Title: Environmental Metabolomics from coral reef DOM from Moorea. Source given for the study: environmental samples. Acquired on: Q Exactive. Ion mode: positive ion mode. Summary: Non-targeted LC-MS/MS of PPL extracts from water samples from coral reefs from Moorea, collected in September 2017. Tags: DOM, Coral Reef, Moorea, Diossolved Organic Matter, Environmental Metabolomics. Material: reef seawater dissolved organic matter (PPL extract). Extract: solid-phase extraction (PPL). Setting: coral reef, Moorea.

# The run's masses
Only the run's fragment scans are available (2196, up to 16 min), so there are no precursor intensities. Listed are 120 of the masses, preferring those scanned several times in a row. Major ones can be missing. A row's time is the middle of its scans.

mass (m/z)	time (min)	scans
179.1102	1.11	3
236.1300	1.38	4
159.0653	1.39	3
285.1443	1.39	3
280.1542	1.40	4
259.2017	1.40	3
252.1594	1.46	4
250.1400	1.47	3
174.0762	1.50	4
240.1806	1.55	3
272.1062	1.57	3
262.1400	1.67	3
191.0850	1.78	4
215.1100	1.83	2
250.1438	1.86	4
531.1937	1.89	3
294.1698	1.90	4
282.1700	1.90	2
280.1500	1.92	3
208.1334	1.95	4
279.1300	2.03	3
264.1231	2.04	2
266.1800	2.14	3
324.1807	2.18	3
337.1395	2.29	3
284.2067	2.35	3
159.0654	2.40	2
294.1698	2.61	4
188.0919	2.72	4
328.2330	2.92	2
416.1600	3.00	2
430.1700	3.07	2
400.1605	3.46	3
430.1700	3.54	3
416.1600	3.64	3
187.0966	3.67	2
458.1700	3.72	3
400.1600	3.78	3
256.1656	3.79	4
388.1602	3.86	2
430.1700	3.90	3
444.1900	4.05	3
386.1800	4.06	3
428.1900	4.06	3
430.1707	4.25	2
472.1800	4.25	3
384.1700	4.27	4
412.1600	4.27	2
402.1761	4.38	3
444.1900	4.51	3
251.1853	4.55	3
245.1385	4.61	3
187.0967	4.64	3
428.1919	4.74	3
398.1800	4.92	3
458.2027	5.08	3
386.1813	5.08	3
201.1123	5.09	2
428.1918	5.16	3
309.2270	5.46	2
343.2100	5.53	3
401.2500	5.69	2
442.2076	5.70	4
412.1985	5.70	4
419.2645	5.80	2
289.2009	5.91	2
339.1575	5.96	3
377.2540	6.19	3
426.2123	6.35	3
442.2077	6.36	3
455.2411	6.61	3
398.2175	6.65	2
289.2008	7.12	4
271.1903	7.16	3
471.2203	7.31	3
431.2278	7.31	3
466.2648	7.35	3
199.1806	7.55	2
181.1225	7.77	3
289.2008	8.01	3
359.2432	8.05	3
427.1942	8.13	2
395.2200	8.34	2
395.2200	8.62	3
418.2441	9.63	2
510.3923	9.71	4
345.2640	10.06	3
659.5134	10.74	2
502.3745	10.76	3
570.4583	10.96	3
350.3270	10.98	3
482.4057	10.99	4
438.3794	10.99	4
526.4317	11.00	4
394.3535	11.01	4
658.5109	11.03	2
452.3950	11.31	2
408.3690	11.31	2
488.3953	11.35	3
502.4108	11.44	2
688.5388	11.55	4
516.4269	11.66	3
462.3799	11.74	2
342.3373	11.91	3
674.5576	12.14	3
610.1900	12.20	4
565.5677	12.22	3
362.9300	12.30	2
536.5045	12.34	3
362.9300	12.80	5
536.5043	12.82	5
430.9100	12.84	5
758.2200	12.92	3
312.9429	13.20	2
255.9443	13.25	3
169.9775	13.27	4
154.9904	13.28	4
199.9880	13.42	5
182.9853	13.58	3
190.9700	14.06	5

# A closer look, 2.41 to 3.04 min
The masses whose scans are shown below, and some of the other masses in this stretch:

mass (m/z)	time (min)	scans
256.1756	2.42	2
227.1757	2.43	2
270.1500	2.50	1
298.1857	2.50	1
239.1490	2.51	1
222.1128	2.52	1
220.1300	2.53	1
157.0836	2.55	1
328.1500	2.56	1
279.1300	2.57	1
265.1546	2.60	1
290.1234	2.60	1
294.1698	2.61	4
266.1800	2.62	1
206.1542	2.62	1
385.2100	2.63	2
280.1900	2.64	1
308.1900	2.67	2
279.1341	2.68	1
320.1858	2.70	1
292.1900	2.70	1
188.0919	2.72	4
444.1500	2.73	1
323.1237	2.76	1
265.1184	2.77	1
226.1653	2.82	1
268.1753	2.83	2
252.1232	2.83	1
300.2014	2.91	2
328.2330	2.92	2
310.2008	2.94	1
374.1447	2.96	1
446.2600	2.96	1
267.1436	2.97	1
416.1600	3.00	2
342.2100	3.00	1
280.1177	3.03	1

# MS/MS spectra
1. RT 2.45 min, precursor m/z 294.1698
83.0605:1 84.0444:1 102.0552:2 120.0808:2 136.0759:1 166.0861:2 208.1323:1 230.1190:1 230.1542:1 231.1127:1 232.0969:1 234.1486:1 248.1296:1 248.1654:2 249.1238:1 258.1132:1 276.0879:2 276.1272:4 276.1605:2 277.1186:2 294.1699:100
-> Best ion formula, uncertain: C16H24NO4+. This scan alone may not settle the call. Confidence 0.80.
Annotated peaks:
84.0444 = C4H6NO+
102.0552 = C4H8NO2+ loss of C12H16O2
120.0808 = C8H10N+ loss of C8H14O4
136.0759 = C8H10NO+ loss of C8H14O3
166.0861 = C9H12NO2+ loss of C7H12O2
230.1542 = C15H20NO+ loss of CH2O2 + H2O
232.0969 = C13H14NO3+
234.1486 = C14H20NO2+ loss of C2H4O2
248.1654 = C15H22NO2+ loss of CH2O2
276.1605 = C16H22NO3+ loss of H2O
294.1699 = C16H24NO4+ (precursor)

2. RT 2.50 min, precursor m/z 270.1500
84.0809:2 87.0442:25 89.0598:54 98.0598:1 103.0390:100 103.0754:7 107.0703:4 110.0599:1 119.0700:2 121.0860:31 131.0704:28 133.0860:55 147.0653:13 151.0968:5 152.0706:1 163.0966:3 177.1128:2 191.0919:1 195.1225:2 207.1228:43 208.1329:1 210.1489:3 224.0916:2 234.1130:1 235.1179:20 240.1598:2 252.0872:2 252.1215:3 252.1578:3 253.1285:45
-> Low-mass fragments fit 133.0860 C6H13O3+, 121.0860 C5H13O3+, 103.0754 C5H11O2+, 89.0598 C4H9O2+, 87.0442 C4H7O2+. Formula: undetermined. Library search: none.

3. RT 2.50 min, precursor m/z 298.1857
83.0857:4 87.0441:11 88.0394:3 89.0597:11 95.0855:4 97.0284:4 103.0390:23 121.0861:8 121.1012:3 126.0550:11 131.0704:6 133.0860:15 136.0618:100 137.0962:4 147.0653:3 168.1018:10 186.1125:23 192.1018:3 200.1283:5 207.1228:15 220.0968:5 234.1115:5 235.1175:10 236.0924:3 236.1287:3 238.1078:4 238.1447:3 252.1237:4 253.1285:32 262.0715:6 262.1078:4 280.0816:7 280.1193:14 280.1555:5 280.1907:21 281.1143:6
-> Best ion formula, uncertain: C12H28NO7+. Confidence 0.76.
Annotated peaks:
87.0441 = C4H7O2+
89.0597 = C4H9O2+
95.0855 = C7H11+
103.0390 = C4H7O3+
121.0861 = C5H13O3+ loss of C7H15NO4
126.0550 = C6H8NO2+
131.0704 = C6H11O3+
133.0860 = C6H13O3+ loss of C6H15NO4
168.1018 = C9H14NO2+
186.1125 = C9H16NO3+
200.1283 = C10H18NO3+
207.1228 = C9H19O5+ loss of C3H9NO2
235.1175 = C10H19O6+
253.1285 = C10H21O7+ loss of C2H7N

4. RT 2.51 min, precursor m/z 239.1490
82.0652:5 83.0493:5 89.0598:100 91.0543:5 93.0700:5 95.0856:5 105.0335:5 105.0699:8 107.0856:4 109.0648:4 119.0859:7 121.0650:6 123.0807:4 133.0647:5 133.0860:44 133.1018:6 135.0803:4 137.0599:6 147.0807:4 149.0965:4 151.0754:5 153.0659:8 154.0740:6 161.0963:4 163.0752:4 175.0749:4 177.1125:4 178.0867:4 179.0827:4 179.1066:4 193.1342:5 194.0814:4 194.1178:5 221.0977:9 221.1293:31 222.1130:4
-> Low-mass fragments fit 153.0659 C7H9N2O2+, 133.1018 C10H13+, 133.0860 C6H13O3+, 89.0598 C4H9O2+. Formula: undetermined. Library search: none.

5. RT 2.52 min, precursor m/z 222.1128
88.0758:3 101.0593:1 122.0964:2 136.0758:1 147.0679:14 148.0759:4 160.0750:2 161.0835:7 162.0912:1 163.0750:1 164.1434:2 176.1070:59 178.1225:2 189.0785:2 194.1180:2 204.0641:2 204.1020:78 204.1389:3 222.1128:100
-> Ion C12H16NO3+, likely [M+H]+ of C12H15NO3; structure open. Confidence 0.92.
Annotated peaks:
88.0758 = C4H10NO+ loss of C8H6O2
147.0679 = C9H9NO+•
148.0759 = C9H10NO+ loss of C3H6O2
176.1070 = C11H14NO+ loss of CH2O2
204.1020 = C12H14NO2+ loss of H2O
222.1128 = C12H16NO3+ (precursor)

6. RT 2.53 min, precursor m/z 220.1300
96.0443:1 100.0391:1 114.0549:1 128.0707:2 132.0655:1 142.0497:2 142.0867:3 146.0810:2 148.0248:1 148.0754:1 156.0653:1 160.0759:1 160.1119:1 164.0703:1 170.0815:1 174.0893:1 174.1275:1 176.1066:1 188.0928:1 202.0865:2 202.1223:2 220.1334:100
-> Losses from the precursor: C2H6O to 174.0893. Low-mass fragments fit 148.0754 C9H10NO+, 146.0810 C6H12NO3+, 142.0867 C7H12NO2+, 132.0655 C5H10NO3+, 128.0707 C6H10NO2+, 114.0549 C5H8NO2+, 100.0391 C4H6NO2+, 96.0443 C5H6NO+. Formula: undetermined. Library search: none.

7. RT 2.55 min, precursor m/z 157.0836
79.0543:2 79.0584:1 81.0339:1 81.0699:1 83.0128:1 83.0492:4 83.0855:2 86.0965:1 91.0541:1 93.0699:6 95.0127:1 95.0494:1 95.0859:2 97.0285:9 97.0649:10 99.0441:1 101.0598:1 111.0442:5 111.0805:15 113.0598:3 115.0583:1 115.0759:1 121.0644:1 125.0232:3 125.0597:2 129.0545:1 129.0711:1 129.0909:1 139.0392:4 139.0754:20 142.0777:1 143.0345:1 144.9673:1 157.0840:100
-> Best ion formula, uncertain: C6H14NaO3+. Another ion of the same compound would help confirm this.

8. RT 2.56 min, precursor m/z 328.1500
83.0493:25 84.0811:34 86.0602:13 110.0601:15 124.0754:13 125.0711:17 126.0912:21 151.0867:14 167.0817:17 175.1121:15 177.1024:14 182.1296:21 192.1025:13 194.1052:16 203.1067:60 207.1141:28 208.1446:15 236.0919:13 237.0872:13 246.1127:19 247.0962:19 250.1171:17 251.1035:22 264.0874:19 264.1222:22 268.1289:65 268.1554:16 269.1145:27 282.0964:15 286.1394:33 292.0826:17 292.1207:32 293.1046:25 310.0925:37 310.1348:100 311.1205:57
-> Losses from the precursor: C2H2O to 286.1394, C2H4O2 to 268.1289, C3H9NO2 to 237.0872, C8H13NO5 to 125.0711. Low-mass fragments fit 167.0817 C8H11N2O2+, 151.0867 C8H11N2O+, 126.0912 C7H12NO+, 125.0711 C6H9N2O+, 124.0754 C7H10NO+, 110.0601 C6H8NO+, 86.0602 C4H8NO+, 84.0811 C5H10N+, 83.0493 C5H7O+. Formula: undetermined. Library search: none.

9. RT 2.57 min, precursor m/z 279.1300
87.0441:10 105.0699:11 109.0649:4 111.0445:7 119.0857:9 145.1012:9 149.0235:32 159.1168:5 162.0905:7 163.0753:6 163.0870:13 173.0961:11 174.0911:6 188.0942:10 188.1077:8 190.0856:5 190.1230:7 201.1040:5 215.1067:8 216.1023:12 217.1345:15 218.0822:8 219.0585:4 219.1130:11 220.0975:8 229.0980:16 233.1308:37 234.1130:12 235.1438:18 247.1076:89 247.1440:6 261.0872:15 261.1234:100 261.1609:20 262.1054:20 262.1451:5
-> Low-mass fragments fit 119.0857 C9H11+, 111.0445 C6H7O2+, 105.0699 C8H9+, 87.0441 C4H7O2+. Formula: undetermined. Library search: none.

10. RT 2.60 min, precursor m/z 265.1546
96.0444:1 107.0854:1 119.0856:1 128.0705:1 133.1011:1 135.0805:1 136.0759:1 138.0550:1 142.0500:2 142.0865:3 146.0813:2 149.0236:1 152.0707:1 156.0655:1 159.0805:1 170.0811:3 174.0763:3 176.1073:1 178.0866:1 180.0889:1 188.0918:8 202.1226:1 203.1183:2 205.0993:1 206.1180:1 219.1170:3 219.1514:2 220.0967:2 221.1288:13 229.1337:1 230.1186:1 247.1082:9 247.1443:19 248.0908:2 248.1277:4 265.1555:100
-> Composition C14H21N2O3+; not identified further. Confidence 0.99.
Annotated peaks:
96.0444 = C5H6NO+ loss of C9H15NO2
107.0854 = C8H11+ loss of C6H10N2O3
119.0856 = C9H11+ loss of C5H10N2O3
128.0705 = C6H10NO2+ loss of C8H11NO
133.1011 = C10H13+ loss of C4H8N2O3
135.0805 = C9H11O+ loss of C5H10N2O2
136.0759 = C8H10NO+ loss of C6H11NO2
138.0550 = C7H8NO2+ loss of C7H13NO
142.0500 = C6H8NO3+ loss of C8H13N
142.0865 = C7H12NO2+ loss of C7H9NO
146.0813 = C6H12NO3+ loss of C8H9N
149.0236 = C8H5O3+ loss of C6H16N2
152.0707 = C8H10NO2+ loss of C6H11NO
156.0655 = C7H10NO3+ loss of C7H11N
159.0805 = C11H11O+ loss of C3H10N2O2
170.0811 = C8H12NO3+ loss of C6H9N
176.1073 = C11H14NO+ loss of C3H7NO2
178.0866 = C10H12NO2+ loss of C4H9NO
202.1226 = C13H16NO+ loss of CH5NO2
203.1183 = C12H15N2O+ loss of C2H6O2
206.1180 = C12H16NO2+ loss of C2H5NO
220.0967 = C12H14NO3+ loss of C2H7N
221.1288 = C12H17N2O2+ loss of C2H4O
229.1337 = C14H17N2O+ loss of 2 H2O
230.1186 = C14H16NO2+ loss of H2O + NH3
247.1443 = C14H19N2O2+ loss of H2O
248.1277 = C14H18NO3+ loss of NH3
265.1555 = C14H21N2O3+ (precursor)

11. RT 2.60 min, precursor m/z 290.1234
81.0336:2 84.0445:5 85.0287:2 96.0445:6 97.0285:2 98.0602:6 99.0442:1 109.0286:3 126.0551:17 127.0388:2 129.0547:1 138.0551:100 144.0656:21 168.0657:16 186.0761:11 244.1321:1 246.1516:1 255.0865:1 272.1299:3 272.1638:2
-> Composition C12H20NO7+; not identified further. Confidence 1.00.
Annotated peaks:
84.0445 = C4H6NO+
96.0445 = C5H6NO+ loss of C7H14O6
98.0602 = C5H8NO+ loss of C7H12O6
126.0551 = C6H8NO2+ loss of C6H12O5
138.0551 = C7H8NO2+ loss of C5H12O5
144.0656 = C6H10NO3+ loss of C6H10O4
168.0657 = C8H10NO3+ loss of C4H10O4
186.0761 = C8H12NO4+ loss of C4H8O3

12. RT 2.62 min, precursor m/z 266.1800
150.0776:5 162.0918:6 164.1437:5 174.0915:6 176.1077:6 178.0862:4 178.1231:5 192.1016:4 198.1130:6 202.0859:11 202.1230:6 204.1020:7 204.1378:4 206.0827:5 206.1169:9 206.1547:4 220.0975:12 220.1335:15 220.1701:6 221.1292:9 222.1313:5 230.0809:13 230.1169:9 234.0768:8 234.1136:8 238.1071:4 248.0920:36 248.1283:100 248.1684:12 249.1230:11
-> Losses from the precursor: H2O to 248.1684. Formula: undetermined. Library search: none.

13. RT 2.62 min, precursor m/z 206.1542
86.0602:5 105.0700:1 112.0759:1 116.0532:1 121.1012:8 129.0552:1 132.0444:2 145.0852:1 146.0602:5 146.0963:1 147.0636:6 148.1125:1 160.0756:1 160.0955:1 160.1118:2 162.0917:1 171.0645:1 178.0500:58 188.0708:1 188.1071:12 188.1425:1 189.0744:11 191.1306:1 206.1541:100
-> Best ion formula, uncertain: C13H20NO+.

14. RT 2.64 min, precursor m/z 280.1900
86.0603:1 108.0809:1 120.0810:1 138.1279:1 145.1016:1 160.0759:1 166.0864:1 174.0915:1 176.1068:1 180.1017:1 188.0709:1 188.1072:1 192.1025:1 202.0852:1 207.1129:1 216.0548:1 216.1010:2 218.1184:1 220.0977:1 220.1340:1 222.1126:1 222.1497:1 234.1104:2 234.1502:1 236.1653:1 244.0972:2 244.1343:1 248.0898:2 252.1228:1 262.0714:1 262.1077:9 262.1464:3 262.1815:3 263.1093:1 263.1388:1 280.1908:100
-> Best ion formula, uncertain: C16H26NO3+. This scan alone may not settle the call.

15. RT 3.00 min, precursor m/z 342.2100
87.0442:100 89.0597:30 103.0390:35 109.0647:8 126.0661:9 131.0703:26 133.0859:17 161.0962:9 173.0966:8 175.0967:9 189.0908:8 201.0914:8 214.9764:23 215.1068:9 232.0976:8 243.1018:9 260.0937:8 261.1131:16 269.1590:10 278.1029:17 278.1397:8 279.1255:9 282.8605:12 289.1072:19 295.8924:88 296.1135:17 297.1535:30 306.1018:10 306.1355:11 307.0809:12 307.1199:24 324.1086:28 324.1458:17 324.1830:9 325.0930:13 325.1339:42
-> Low-mass fragments fit 133.0859 C6H13O3+, 131.0703 C6H11O3+, 126.0661 C5H8N3O+, 109.0647 C7H9O+, 103.0390 C4H7O3+, 89.0597 C4H9O2+, 87.0442 C4H7O2+. Formula: undetermined. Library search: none.

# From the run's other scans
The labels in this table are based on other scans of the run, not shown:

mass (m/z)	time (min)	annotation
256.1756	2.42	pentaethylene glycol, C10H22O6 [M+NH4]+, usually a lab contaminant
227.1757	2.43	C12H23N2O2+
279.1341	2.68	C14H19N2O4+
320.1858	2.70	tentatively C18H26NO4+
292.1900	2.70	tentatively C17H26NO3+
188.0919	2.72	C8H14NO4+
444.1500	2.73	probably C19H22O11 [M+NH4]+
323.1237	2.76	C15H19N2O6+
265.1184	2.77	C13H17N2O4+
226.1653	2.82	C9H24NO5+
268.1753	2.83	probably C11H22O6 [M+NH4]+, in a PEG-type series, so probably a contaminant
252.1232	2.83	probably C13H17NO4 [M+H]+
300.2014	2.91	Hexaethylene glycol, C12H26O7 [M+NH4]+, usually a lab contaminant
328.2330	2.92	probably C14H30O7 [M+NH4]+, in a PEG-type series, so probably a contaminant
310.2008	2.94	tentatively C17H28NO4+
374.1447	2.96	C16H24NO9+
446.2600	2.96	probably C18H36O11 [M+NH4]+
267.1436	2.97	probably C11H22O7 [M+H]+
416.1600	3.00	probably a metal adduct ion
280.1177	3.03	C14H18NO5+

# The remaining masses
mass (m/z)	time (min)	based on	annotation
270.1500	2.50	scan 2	unassigned
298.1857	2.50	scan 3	tentatively C12H28NO7+
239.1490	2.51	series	likely an ethoxylated polymer, in a series 44.026 Da apart in neutral mass
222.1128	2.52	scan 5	probably C12H15NO3 [M+H]+
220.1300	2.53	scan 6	unassigned
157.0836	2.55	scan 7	tentatively C6H14NaO3+
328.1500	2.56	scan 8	unassigned
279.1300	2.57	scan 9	unassigned
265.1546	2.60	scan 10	C14H21N2O3+
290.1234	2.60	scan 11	C12H20NO7+
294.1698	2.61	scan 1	tentatively C16H24NO4+
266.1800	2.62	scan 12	unassigned
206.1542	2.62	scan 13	tentatively C13H20NO+
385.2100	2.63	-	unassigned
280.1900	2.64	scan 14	tentatively C16H26NO3+
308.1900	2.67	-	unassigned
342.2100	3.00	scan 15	unassigned